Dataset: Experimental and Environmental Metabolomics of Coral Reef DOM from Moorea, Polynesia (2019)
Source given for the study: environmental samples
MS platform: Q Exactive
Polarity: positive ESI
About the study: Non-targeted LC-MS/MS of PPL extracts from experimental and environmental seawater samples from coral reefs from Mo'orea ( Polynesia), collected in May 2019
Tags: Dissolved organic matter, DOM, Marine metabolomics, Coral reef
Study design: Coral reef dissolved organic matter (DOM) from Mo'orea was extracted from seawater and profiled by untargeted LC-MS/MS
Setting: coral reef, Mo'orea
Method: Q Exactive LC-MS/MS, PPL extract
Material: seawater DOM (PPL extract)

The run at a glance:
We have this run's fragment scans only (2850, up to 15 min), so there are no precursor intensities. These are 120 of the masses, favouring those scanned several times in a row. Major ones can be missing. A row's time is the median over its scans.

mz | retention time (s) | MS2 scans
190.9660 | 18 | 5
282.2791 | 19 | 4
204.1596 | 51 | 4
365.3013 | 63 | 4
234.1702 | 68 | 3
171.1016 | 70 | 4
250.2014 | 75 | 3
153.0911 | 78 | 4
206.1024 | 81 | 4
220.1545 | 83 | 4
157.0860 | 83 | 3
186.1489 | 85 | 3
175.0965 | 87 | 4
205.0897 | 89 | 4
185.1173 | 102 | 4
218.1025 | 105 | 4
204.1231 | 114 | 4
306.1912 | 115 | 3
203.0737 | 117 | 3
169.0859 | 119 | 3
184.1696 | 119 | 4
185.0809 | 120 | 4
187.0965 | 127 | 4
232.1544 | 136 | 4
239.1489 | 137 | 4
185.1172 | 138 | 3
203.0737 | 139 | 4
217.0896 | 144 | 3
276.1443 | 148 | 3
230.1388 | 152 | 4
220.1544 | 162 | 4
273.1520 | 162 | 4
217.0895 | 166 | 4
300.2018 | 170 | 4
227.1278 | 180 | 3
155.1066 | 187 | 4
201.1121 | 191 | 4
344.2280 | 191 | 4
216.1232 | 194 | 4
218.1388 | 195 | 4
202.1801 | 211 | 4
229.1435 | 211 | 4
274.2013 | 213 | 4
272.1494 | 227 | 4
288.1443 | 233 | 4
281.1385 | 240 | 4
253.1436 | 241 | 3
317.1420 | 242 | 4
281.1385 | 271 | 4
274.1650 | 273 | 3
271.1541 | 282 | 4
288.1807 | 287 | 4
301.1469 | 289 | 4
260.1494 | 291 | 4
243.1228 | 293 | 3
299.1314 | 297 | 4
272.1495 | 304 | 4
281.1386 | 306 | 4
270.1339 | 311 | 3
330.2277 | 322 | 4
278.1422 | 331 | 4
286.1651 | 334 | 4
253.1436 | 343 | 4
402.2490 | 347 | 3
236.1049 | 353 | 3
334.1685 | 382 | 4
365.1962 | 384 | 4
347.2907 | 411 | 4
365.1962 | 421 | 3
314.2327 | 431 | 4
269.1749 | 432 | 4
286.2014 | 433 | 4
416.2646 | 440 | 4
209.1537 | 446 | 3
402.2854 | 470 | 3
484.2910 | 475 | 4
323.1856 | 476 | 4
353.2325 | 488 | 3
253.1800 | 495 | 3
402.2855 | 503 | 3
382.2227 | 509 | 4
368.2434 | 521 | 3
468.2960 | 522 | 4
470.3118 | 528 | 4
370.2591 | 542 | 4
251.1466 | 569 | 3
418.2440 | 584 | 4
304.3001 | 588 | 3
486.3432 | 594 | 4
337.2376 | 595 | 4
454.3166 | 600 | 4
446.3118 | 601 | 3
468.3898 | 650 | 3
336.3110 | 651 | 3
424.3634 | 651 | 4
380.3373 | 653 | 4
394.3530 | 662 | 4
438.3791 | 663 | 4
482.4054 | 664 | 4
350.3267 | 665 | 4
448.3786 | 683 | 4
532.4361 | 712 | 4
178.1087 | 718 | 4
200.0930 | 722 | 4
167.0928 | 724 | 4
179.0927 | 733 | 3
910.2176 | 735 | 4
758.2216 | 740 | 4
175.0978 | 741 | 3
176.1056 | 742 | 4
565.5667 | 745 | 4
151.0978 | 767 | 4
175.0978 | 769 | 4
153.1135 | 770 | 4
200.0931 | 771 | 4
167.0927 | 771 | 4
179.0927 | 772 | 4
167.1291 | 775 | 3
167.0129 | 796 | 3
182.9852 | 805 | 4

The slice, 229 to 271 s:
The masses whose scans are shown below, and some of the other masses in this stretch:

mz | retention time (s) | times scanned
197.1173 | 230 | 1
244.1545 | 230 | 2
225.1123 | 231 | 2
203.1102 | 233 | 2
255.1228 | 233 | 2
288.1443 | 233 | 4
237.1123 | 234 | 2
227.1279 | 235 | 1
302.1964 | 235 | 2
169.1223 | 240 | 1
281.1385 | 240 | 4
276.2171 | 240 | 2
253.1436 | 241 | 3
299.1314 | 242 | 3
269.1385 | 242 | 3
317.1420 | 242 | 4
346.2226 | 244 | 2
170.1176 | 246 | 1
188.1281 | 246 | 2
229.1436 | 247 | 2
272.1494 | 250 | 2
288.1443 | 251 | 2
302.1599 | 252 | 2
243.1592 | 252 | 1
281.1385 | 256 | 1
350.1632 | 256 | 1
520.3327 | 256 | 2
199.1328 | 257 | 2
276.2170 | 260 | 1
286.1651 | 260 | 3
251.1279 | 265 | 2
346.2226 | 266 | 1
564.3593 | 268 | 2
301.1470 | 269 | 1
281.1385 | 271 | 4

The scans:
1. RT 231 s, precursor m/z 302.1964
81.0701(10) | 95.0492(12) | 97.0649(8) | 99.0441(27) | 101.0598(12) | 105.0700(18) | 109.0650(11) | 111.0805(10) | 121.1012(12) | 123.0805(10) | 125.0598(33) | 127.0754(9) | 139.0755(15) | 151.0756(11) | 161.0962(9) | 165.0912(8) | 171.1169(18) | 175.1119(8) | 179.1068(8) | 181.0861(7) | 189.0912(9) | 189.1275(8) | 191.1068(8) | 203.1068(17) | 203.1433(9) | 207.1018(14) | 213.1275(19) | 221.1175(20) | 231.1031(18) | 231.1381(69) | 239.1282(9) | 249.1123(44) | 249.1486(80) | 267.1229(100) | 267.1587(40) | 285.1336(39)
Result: C15H28NO5+; most likely C15H24O5 as [M+NH4]+. No structure assigned.
Assigned peaks:
  81.0701 C6H9+
  95.0492 C6H7O+
  97.0649 C6H9O+
  99.0441 C5H7O2+
  101.0598 C5H9O2+
  105.0700 C8H9+
  109.0650 C7H9O+
  111.0805 C7H11O+
  125.0598 C7H9O2+
  127.0754 C7H11O2+
  139.0755 C8H11O2+
  151.0756 C9H11O2+
  161.0962 C11H13O+
  171.1169 C13H15+
  175.1119 C12H15O+
  189.0912 C12H13O2+
  189.1275 C13H17O+
  191.1068 C12H15O2+
  203.1068 C13H15O2+
  203.1433 C14H19O+
  207.1018 C12H15O3+
  213.1275 C15H17O+
  221.1175 C13H17O3+
  231.1381 C15H19O2+
  239.1282 C13H19O4+
  249.1486 C15H21O3+ loss of 2 H2O + NH3
  267.1587 C15H23O4+ loss of H2O + NH3

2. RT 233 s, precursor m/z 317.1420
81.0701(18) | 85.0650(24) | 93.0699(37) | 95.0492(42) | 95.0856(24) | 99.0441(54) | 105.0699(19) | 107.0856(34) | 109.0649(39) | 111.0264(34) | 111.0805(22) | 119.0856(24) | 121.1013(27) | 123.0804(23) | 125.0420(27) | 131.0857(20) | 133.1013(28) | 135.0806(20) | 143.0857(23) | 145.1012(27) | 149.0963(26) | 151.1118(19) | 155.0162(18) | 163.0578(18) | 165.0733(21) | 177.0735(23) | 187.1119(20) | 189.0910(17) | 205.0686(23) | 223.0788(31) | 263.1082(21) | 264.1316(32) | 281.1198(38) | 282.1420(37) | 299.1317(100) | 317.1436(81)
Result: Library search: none. Ranked ion formulas (unconfirmed): C15H25O5S+, score 0.73; C17H22N2O2P+, score 0.19. If C15H25O5S+: fragments: 299.1317 C15H23O4S+, 281.1198 C15H21O3S+, 223.0788 C12H15O2S+, 205.0686 C12H13OS+, 189.0910 C12H13O2+, 187.1119 C13H15O+, 165.0733 C10H13S+, 163.0578 C10H11S+, 155.0162 C7H7O2S+, 151.1118 C10H15O+, 143.0857 C11H11+, 131.0857 C10H11+, 125.0420 C7H9S+, 119.0856 C9H11+, 111.0805 C7H11O+, 111.0264 C6H7S+, 109.0649 C7H9O+, 107.0856 C8H11+, 105.0699 C8H9+, 99.0441 C5H7O2+, 95.0856 C7H11+, 95.0492 C6H7O+, 93.0699 C7H9+, 85.0650 C5H9O+, 81.0701 C6H9+. Losses from the precursor: H2O to 299.1317, 2 H2O to 281.1198.

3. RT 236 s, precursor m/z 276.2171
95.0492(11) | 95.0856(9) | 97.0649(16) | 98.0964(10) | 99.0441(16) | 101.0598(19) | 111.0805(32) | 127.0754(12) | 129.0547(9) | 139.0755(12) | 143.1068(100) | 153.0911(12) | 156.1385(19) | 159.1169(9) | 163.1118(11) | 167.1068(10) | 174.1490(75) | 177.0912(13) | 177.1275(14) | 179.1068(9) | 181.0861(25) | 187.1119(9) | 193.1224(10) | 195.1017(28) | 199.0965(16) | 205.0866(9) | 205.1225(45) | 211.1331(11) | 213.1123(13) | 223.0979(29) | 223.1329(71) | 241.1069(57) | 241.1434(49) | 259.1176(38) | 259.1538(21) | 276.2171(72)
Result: Tentative composition C14H30NO4+. A better scan would help confirm this. Much of the strong signal is not assigned to this ion.

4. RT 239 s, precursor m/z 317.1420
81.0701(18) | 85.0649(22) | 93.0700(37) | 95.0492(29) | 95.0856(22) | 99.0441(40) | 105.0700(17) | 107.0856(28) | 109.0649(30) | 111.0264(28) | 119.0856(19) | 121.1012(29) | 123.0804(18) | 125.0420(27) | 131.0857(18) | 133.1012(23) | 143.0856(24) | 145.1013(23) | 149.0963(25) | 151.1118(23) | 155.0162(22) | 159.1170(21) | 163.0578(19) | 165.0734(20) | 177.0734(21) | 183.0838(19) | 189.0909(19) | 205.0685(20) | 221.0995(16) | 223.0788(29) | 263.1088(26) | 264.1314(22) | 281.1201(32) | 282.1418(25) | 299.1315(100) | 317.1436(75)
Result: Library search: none. Ranked ion formulas (unconfirmed): C15H25O5S+, score 0.79; C17H22N2O2P+, score 0.21. If C15H25O5S+: fragment formulas: 299.1315 C15H23O4S+, 281.1201 C15H21O3S+, 223.0788 C12H15O2S+, 221.0995 C13H17OS+, 205.0685 C12H13OS+, 189.0909 C12H13O2+, 183.0838 C10H15OS+, 165.0734 C10H13S+, 163.0578 C10H11S+, 159.1170 C12H15+, 155.0162 C7H7O2S+, 151.1118 C10H15O+, 143.0856 C11H11+, 131.0857 C10H11+, 125.0420 C7H9S+, 119.0856 C9H11+, 111.0264 C6H7S+, 109.0649 C7H9O+, 107.0856 C8H11+, 105.0700 C8H9+, 99.0441 C5H7O2+, 95.0856 C7H11+, 95.0492 C6H7O+, 93.0700 C7H9+, 85.0649 C5H9O+, 81.0701 C6H9+. Losses from the precursor: H2O to 299.1315, 2 H2O to 281.1201.

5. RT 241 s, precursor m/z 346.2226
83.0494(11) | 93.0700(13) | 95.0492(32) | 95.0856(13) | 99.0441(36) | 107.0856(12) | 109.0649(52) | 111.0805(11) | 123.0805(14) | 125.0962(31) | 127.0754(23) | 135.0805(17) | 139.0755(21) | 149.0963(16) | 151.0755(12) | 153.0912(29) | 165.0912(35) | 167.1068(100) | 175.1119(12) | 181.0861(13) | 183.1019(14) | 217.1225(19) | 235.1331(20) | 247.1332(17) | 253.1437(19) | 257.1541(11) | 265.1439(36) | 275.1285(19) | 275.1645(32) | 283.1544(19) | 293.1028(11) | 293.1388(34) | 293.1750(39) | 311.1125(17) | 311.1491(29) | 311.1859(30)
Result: C17H32NO6+; most likely C17H28O6 as [M+NH4]+. No structure assigned.
Assigned peaks:
  83.0494 C5H7O+
  93.0700 C7H9+
  95.0492 C6H7O+
  95.0856 C7H11+
  99.0441 C5H7O2+
  107.0856 C8H11+
  109.0649 C7H9O+
  111.0805 C7H11O+
  127.0754 C7H11O2+
  139.0755 C8H11O2+
  151.0755 C9H11O2+
  153.0912 C9H13O2+
  175.1119 C12H15O+
  181.0861 C10H13O3+
  183.1019 C10H15O3+
  217.1225 C14H17O2+
  235.1331 C14H19O3+
  247.1332 C15H19O3+
  253.1437 C14H21O4+
  257.1541 C17H21O2+
  265.1439 C15H21O4+
  275.1645 C17H23O3+
  283.1544 C15H23O5+
  293.1750 C17H25O4+ loss of 2 H2O + NH3
  311.1859 C17H27O5+ loss of H2O + NH3

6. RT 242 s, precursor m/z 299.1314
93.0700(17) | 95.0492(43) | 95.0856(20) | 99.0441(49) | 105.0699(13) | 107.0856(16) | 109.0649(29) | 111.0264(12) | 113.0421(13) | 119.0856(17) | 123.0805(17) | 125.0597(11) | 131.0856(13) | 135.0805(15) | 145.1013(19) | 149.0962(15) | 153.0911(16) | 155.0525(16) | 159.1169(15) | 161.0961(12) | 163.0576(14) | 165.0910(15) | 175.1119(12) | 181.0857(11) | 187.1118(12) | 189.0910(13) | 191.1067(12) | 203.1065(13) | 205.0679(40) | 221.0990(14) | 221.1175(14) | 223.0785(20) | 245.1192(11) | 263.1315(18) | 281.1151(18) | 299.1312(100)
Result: Tentative composition C15H23O4S+.
Assigned peaks:
  93.0700 C7H9+
  95.0492 C6H7O+
  95.0856 C7H11+
  99.0441 C5H7O2+
  105.0699 C8H9+
  107.0856 C8H11+
  109.0649 C7H9O+
  111.0264 C6H7S+
  113.0421 C6H9S+
  119.0856 C9H11+
  125.0597 C7H9O2+
  131.0856 C10H11+
  153.0911 C9H13O2+
  155.0525 C8H11OS+
  159.1169 C12H15+
  161.0961 C11H13O+
  163.0576 C10H11S+
  175.1119 C12H15O+
  181.0857 C10H13O3+
  187.1118 C13H15O+
  189.0910 C12H13O2+
  191.1067 C12H15O2+
  203.1065 C13H15O2+
  205.0679 C12H13OS+
  221.0990 C13H17OS+ loss of C2H6O3
  221.1175 C13H17O3+ loss of C2H6OS
  223.0785 C12H15O2S+ loss of C3H8O2
  299.1312 C15H23O4S+ (precursor)

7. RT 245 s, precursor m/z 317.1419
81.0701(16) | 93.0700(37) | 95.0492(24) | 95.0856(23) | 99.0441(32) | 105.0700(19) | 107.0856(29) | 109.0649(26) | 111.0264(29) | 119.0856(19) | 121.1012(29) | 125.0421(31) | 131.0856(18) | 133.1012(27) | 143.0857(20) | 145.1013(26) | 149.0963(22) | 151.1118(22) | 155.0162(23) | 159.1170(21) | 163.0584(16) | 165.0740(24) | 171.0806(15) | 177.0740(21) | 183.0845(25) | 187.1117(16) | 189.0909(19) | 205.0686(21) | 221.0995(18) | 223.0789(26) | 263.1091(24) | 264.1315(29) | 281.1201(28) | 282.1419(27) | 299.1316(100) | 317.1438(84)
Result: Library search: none. Ranked ion formulas (unconfirmed): C15H25O5S+, score 0.81; C17H22N2O2P+, score 0.18. If C15H25O5S+: assigned ions: 299.1316 C15H23O4S+, 281.1201 C15H21O3S+, 223.0789 C12H15O2S+, 221.0995 C13H17OS+, 205.0686 C12H13OS+, 189.0909 C12H13O2+, 187.1117 C13H15O+, 183.0845 C10H15OS+, 171.0806 C12H11O+, 165.0740 C10H13S+, 163.0584 C10H11S+, 159.1170 C12H15+, 155.0162 C7H7O2S+, 151.1118 C10H15O+, 143.0857 C11H11+, 131.0856 C10H11+, 125.0421 C7H9S+, 119.0856 C9H11+, 111.0264 C6H7S+, 109.0649 C7H9O+, 107.0856 C8H11+, 105.0700 C8H9+, 99.0441 C5H7O2+, 95.0856 C7H11+, 95.0492 C6H7O+, 93.0700 C7H9+, 81.0701 C6H9+. Losses from the precursor: H2O to 299.1316, 2 H2O to 281.1201, 3 H2O to 263.1091.

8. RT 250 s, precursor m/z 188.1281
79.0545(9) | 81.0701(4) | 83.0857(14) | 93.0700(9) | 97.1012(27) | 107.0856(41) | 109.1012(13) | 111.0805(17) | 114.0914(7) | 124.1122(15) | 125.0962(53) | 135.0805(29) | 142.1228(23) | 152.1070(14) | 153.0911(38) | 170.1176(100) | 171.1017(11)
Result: Tentatively 9-amino-9-oxononanoic acid, NC(=O)CCCCCCCC(=O)O (C9H17NO3, [M+H]+).
Ranked candidates for C9H17NO3 [M+H]+:
  9-amino-9-oxononanoic acid, NC(=O)CCCCCCCC(=O)O: 53%
  8-amino-7-oxononanoic acid, CC(N)C(=O)CCCCCC(=O)O: 7%
  8-amino-2-methyl-8-oxooctanoic acid, CC(CCCCCC(N)=O)C(=O)O: 5%
  something else: 35%
Assigned peaks:
  79.0545 C6H7+
  83.0857 C6H11+
  93.0700 C7H9+
  97.1012 C7H13+ loss of C2H5NO3
  107.0856 C8H11+
  109.1012 C8H13+ loss of CH5NO3
  111.0805 C7H11O+ loss of C2H7NO2
  114.0914 C6H12NO+ loss of C3H6O2
  124.1122 C8H14N+ loss of CH2O2 + H2O
  142.1228 C8H16NO+ loss of CH2O2
  152.1070 C9H14NO+ loss of 2 H2O
  153.0911 C9H13O2+ loss of H2O + NH3
  170.1176 C9H16NO2+ loss of H2O
  171.1017 C9H15O3+ loss of NH3

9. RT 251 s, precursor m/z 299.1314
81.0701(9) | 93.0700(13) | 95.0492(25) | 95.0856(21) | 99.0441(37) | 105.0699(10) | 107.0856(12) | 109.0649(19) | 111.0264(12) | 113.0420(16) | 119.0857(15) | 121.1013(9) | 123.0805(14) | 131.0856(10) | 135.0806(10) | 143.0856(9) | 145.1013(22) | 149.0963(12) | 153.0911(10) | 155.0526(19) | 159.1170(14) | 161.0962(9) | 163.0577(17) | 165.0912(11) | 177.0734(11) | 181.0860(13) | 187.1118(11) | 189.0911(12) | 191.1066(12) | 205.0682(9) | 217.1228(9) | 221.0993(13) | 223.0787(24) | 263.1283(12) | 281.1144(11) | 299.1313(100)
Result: Tentative composition C15H23O4S+.
Assigned peaks:
  81.0701 C6H9+
  93.0700 C7H9+
  95.0492 C6H7O+
  95.0856 C7H11+
  99.0441 C5H7O2+
  105.0699 C8H9+
  107.0856 C8H11+
  109.0649 C7H9O+
  111.0264 C6H7S+
  113.0420 C6H9S+
  119.0857 C9H11+
  131.0856 C10H11+
  143.0856 C11H11+
  153.0911 C9H13O2+
  155.0526 C8H11OS+
  159.1170 C12H15+
  161.0962 C11H13O+
  163.0577 C10H11S+
  177.0734 C11H13S+
  181.0860 C10H13O3+
  187.1118 C13H15O+
  189.0911 C12H13O2+
  191.1066 C12H15O2+
  205.0682 C12H13OS+
  217.1228 C14H17O2+
  221.0993 C13H17OS+ loss of C2H6O3
  223.0787 C12H15O2S+ loss of C3H8O2
  263.1283 C15H19O4+
  299.1313 C15H23O4S+ (precursor)

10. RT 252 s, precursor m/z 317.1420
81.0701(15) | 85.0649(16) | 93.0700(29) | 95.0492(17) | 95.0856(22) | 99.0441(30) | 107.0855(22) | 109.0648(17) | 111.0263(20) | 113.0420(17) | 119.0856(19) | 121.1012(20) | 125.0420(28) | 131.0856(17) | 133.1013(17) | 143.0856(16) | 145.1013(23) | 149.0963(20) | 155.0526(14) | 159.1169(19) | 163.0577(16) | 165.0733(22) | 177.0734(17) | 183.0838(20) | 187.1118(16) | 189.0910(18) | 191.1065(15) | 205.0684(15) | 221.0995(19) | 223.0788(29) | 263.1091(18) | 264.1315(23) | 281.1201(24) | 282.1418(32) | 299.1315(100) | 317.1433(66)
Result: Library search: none. No formula scored well. Losses from the precursor: H2O to 299.1315, 2 H2O to 281.1201. By mass alone: 159.1169 C12H15+, 143.0856 C11H11+, 131.0856 C10H11+, 119.0856 C9H11+, 109.0648 C7H9O+, 107.0855 C8H11+, 99.0441 C5H7O2+, 95.0856 C7H11+, 95.0492 C6H7O+, 93.0700 C7H9+, 85.0649 C5H9O+, 81.0701 C6H9+.

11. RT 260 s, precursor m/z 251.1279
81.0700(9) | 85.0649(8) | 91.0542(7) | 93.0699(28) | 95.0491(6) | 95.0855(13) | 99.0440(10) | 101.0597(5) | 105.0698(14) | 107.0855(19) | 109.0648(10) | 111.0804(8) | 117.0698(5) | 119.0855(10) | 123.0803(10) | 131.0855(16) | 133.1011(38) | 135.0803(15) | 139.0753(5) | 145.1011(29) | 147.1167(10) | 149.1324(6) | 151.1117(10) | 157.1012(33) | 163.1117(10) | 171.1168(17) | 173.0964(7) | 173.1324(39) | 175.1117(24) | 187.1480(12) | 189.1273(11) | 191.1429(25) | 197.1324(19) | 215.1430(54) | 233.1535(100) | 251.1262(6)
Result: The ion is C14H19O4+. A better scan would help confirm this.
Assigned peaks:
  81.0700 C6H9+
  85.0649 C5H9O+
  91.0542 C7H7+
  93.0699 C7H9+
  95.0491 C6H7O+
  95.0855 C7H11+
  99.0440 C5H7O2+
  101.0597 C5H9O2+
  105.0698 C8H9+
  107.0855 C8H11+
  109.0648 C7H9O+
  111.0804 C7H11O+
  117.0698 C9H9+
  119.0855 C9H11+
  131.0855 C10H11+
  139.0753 C8H11O2+
  147.1167 C11H15+
  149.1324 C11H17+
  151.1117 C10H15O+
  157.1012 C12H13+ loss of C2H6O4
  163.1117 C11H15O+ loss of C3H4O3
  171.1168 C13H15+ loss of CH4O4
  173.0964 C12H13O+ loss of C2H6O3
  173.1324 C13H17+ loss of CH2O4
  175.1117 C12H15O+ loss of C2H4O3
  189.1273 C13H17O+ loss of CH2O3
  251.1262 C14H19O4+ (precursor)

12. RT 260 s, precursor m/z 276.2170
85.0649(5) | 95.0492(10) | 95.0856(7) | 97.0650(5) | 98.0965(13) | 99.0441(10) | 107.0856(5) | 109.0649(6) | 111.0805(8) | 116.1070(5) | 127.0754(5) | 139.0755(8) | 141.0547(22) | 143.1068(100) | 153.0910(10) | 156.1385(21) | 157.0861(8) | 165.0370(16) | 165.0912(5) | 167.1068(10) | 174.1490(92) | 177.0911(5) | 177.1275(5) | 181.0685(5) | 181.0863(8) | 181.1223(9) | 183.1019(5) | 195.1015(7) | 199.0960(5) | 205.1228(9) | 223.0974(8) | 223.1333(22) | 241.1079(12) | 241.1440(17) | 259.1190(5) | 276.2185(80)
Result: Tentative composition C14H30NO4+.
Assigned peaks:
  85.0649 C5H9O+
  95.0492 C6H7O+
  95.0856 C7H11+
  97.0650 C6H9O+
  98.0965 C6H12N+
  99.0441 C5H7O2+
  107.0856 C8H11+
  109.0649 C7H9O+
  111.0805 C7H11O+
  116.1070 C6H14NO+
  127.0754 C7H11O2+
  139.0755 C8H11O2+
  141.0547 C7H9O3+
  143.1068 C8H15O2+
  156.1385 C9H18NO+
  174.1490 C9H20NO2+
  177.1275 C12H17O+
  181.1223 C11H17O2+
  276.2185 C14H30NO4+ (precursor)

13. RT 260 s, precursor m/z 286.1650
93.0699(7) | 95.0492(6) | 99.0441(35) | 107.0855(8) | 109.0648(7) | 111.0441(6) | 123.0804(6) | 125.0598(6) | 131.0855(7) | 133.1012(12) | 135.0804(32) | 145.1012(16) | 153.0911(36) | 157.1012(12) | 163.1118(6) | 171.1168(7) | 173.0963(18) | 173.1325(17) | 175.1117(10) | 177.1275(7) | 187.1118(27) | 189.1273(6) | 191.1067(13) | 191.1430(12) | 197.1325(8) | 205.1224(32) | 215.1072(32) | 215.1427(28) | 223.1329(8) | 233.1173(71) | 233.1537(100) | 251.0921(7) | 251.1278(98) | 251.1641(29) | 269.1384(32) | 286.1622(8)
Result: C14H24NO5+; most likely C14H20O5 as [M+NH4]+. No structure assigned.
Assigned peaks:
  93.0699 C7H9+
  95.0492 C6H7O+
  99.0441 C5H7O2+
  107.0855 C8H11+
  109.0648 C7H9O+
  111.0441 C6H7O2+
  125.0598 C7H9O2+
  131.0855 C10H11+
  153.0911 C9H13O2+
  157.1012 C12H13+
  163.1118 C11H15O+
  171.1168 C13H15+
  173.0963 C12H13O+
  173.1325 C13H17+
  175.1117 C12H15O+
  177.1275 C12H17O+
  187.1118 C13H15O+
  189.1273 C13H17O+
  191.1067 C12H15O2+
  191.1430 C13H19O+ loss of CH5NO4
  205.1224 C13H17O2+
  215.1072 C14H15O2+
  223.1329 C13H19O3+ loss of CH5NO2
  233.1173 C14H17O3+ loss of 2 H2O + NH3
  251.1278 C14H19O4+ loss of H2O + NH3
  269.1384 C14H21O5+ loss of NH3
  286.1622 C14H24NO5+ (precursor)

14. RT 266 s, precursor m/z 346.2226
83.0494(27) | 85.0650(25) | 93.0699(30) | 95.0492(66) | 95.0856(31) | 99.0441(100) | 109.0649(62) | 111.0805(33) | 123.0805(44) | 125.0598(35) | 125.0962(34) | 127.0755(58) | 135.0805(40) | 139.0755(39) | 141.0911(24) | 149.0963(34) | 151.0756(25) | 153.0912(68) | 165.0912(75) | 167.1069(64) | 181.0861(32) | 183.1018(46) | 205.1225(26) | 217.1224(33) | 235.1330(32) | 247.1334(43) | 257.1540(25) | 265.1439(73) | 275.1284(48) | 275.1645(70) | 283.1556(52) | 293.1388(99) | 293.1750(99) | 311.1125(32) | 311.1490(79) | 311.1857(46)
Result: C17H32NO6+; most likely C17H28O6 as [M+NH4]+. No structure assigned.
Assigned peaks:
  83.0494 C5H7O+
  85.0650 C5H9O+
  93.0699 C7H9+
  95.0492 C6H7O+
  95.0856 C7H11+
  99.0441 C5H7O2+
  109.0649 C7H9O+
  111.0805 C7H11O+
  125.0598 C7H9O2+
  127.0755 C7H11O2+
  139.0755 C8H11O2+
  141.0911 C8H13O2+
  151.0756 C9H11O2+
  153.0912 C9H13O2+
  181.0861 C10H13O3+
  183.1018 C10H15O3+
  217.1224 C14H17O2+
  235.1330 C14H19O3+
  247.1334 C15H19O3+
  257.1540 C17H21O2+
  265.1439 C15H21O4+
  275.1645 C17H23O3+
  293.1750 C17H25O4+ loss of 2 H2O + NH3
  311.1857 C17H27O5+ loss of H2O + NH3

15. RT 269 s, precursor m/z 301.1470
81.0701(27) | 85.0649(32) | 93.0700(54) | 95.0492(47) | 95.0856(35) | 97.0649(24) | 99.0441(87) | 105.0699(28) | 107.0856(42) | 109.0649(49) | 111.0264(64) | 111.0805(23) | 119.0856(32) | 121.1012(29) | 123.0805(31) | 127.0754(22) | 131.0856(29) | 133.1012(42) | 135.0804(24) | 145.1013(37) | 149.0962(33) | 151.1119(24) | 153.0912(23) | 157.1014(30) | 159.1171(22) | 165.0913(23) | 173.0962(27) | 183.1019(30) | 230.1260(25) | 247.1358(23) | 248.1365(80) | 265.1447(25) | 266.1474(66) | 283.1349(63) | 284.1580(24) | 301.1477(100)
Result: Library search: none. No formula scored well. By mass alone: 159.1171 C12H15+, 157.1014 C12H13+, 153.0912 C9H13O2+, 151.1119 C10H15O+, 131.0856 C10H11+, 127.0754 C7H11O2+, 119.0856 C9H11+, 111.0805 C7H11O+, 109.0649 C7H9O+, 107.0856 C8H11+, 105.0699 C8H9+, 99.0441 C5H7O2+, 97.0649 C6H9O+, 95.0856 C7H11+, 95.0492 C6H7O+, 93.0700 C7H9+, 85.0649 C5H9O+, 81.0701 C6H9+.

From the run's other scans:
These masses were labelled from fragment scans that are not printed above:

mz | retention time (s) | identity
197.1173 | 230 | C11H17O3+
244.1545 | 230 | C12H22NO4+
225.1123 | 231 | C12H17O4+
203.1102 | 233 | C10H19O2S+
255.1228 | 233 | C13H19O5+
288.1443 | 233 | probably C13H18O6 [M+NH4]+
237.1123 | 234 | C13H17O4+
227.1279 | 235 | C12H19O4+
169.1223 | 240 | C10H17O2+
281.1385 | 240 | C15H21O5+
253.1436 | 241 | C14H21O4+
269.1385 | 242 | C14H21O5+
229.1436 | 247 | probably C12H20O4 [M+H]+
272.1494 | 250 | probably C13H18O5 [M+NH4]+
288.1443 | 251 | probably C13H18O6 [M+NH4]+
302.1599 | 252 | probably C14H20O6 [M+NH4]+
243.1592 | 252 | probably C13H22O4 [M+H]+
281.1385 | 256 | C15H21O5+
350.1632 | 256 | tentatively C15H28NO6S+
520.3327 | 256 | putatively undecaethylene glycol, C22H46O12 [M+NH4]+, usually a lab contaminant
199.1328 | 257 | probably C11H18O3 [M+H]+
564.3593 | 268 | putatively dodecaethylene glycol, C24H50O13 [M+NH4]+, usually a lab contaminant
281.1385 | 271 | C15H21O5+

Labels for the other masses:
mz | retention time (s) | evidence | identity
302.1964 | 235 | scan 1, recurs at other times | probably C15H24O5 [M+NH4]+ (perhaps background, or a peak's tail)
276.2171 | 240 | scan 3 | tentatively C14H30NO4+ (the spectrum may be mixed)
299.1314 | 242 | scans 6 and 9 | tentatively C15H23O4S+
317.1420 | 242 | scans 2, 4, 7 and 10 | unassigned
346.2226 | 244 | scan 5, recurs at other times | probably C17H28O6 [M+NH4]+ (perhaps background, or a peak's tail)
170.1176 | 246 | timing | probably [M+H-H2O]+ of the molecule that gives 188.1281 (tentatively 9-amino-9-oxononanoic acid)
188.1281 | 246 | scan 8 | tentatively 9-amino-9-oxononanoic acid, C9H17NO3 [M+H]+
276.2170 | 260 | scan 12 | tentatively C14H30NO4+
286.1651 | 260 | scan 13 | probably C14H20O5 [M+NH4]+
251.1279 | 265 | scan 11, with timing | probably [M+H-H2O]+ of the molecule that gives 286.1651 (C14H20O5)
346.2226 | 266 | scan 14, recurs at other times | probably C17H28O6 [M+NH4]+ (perhaps background, or a peak's tail)
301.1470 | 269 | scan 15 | unassigned

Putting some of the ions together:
- At 246 s, 2 masses probably come from one molecule, tentatively 9-amino-9-oxononanoic acid (C9H17NO3): 188.1281 [M+H]+ and 170.1176 [M+H-H2O]+.
- At 260 s, 2 masses probably come from one molecule, C14H20O5: 286.1651 [M+NH4]+ and 251.1279 [M+H-H2O]+.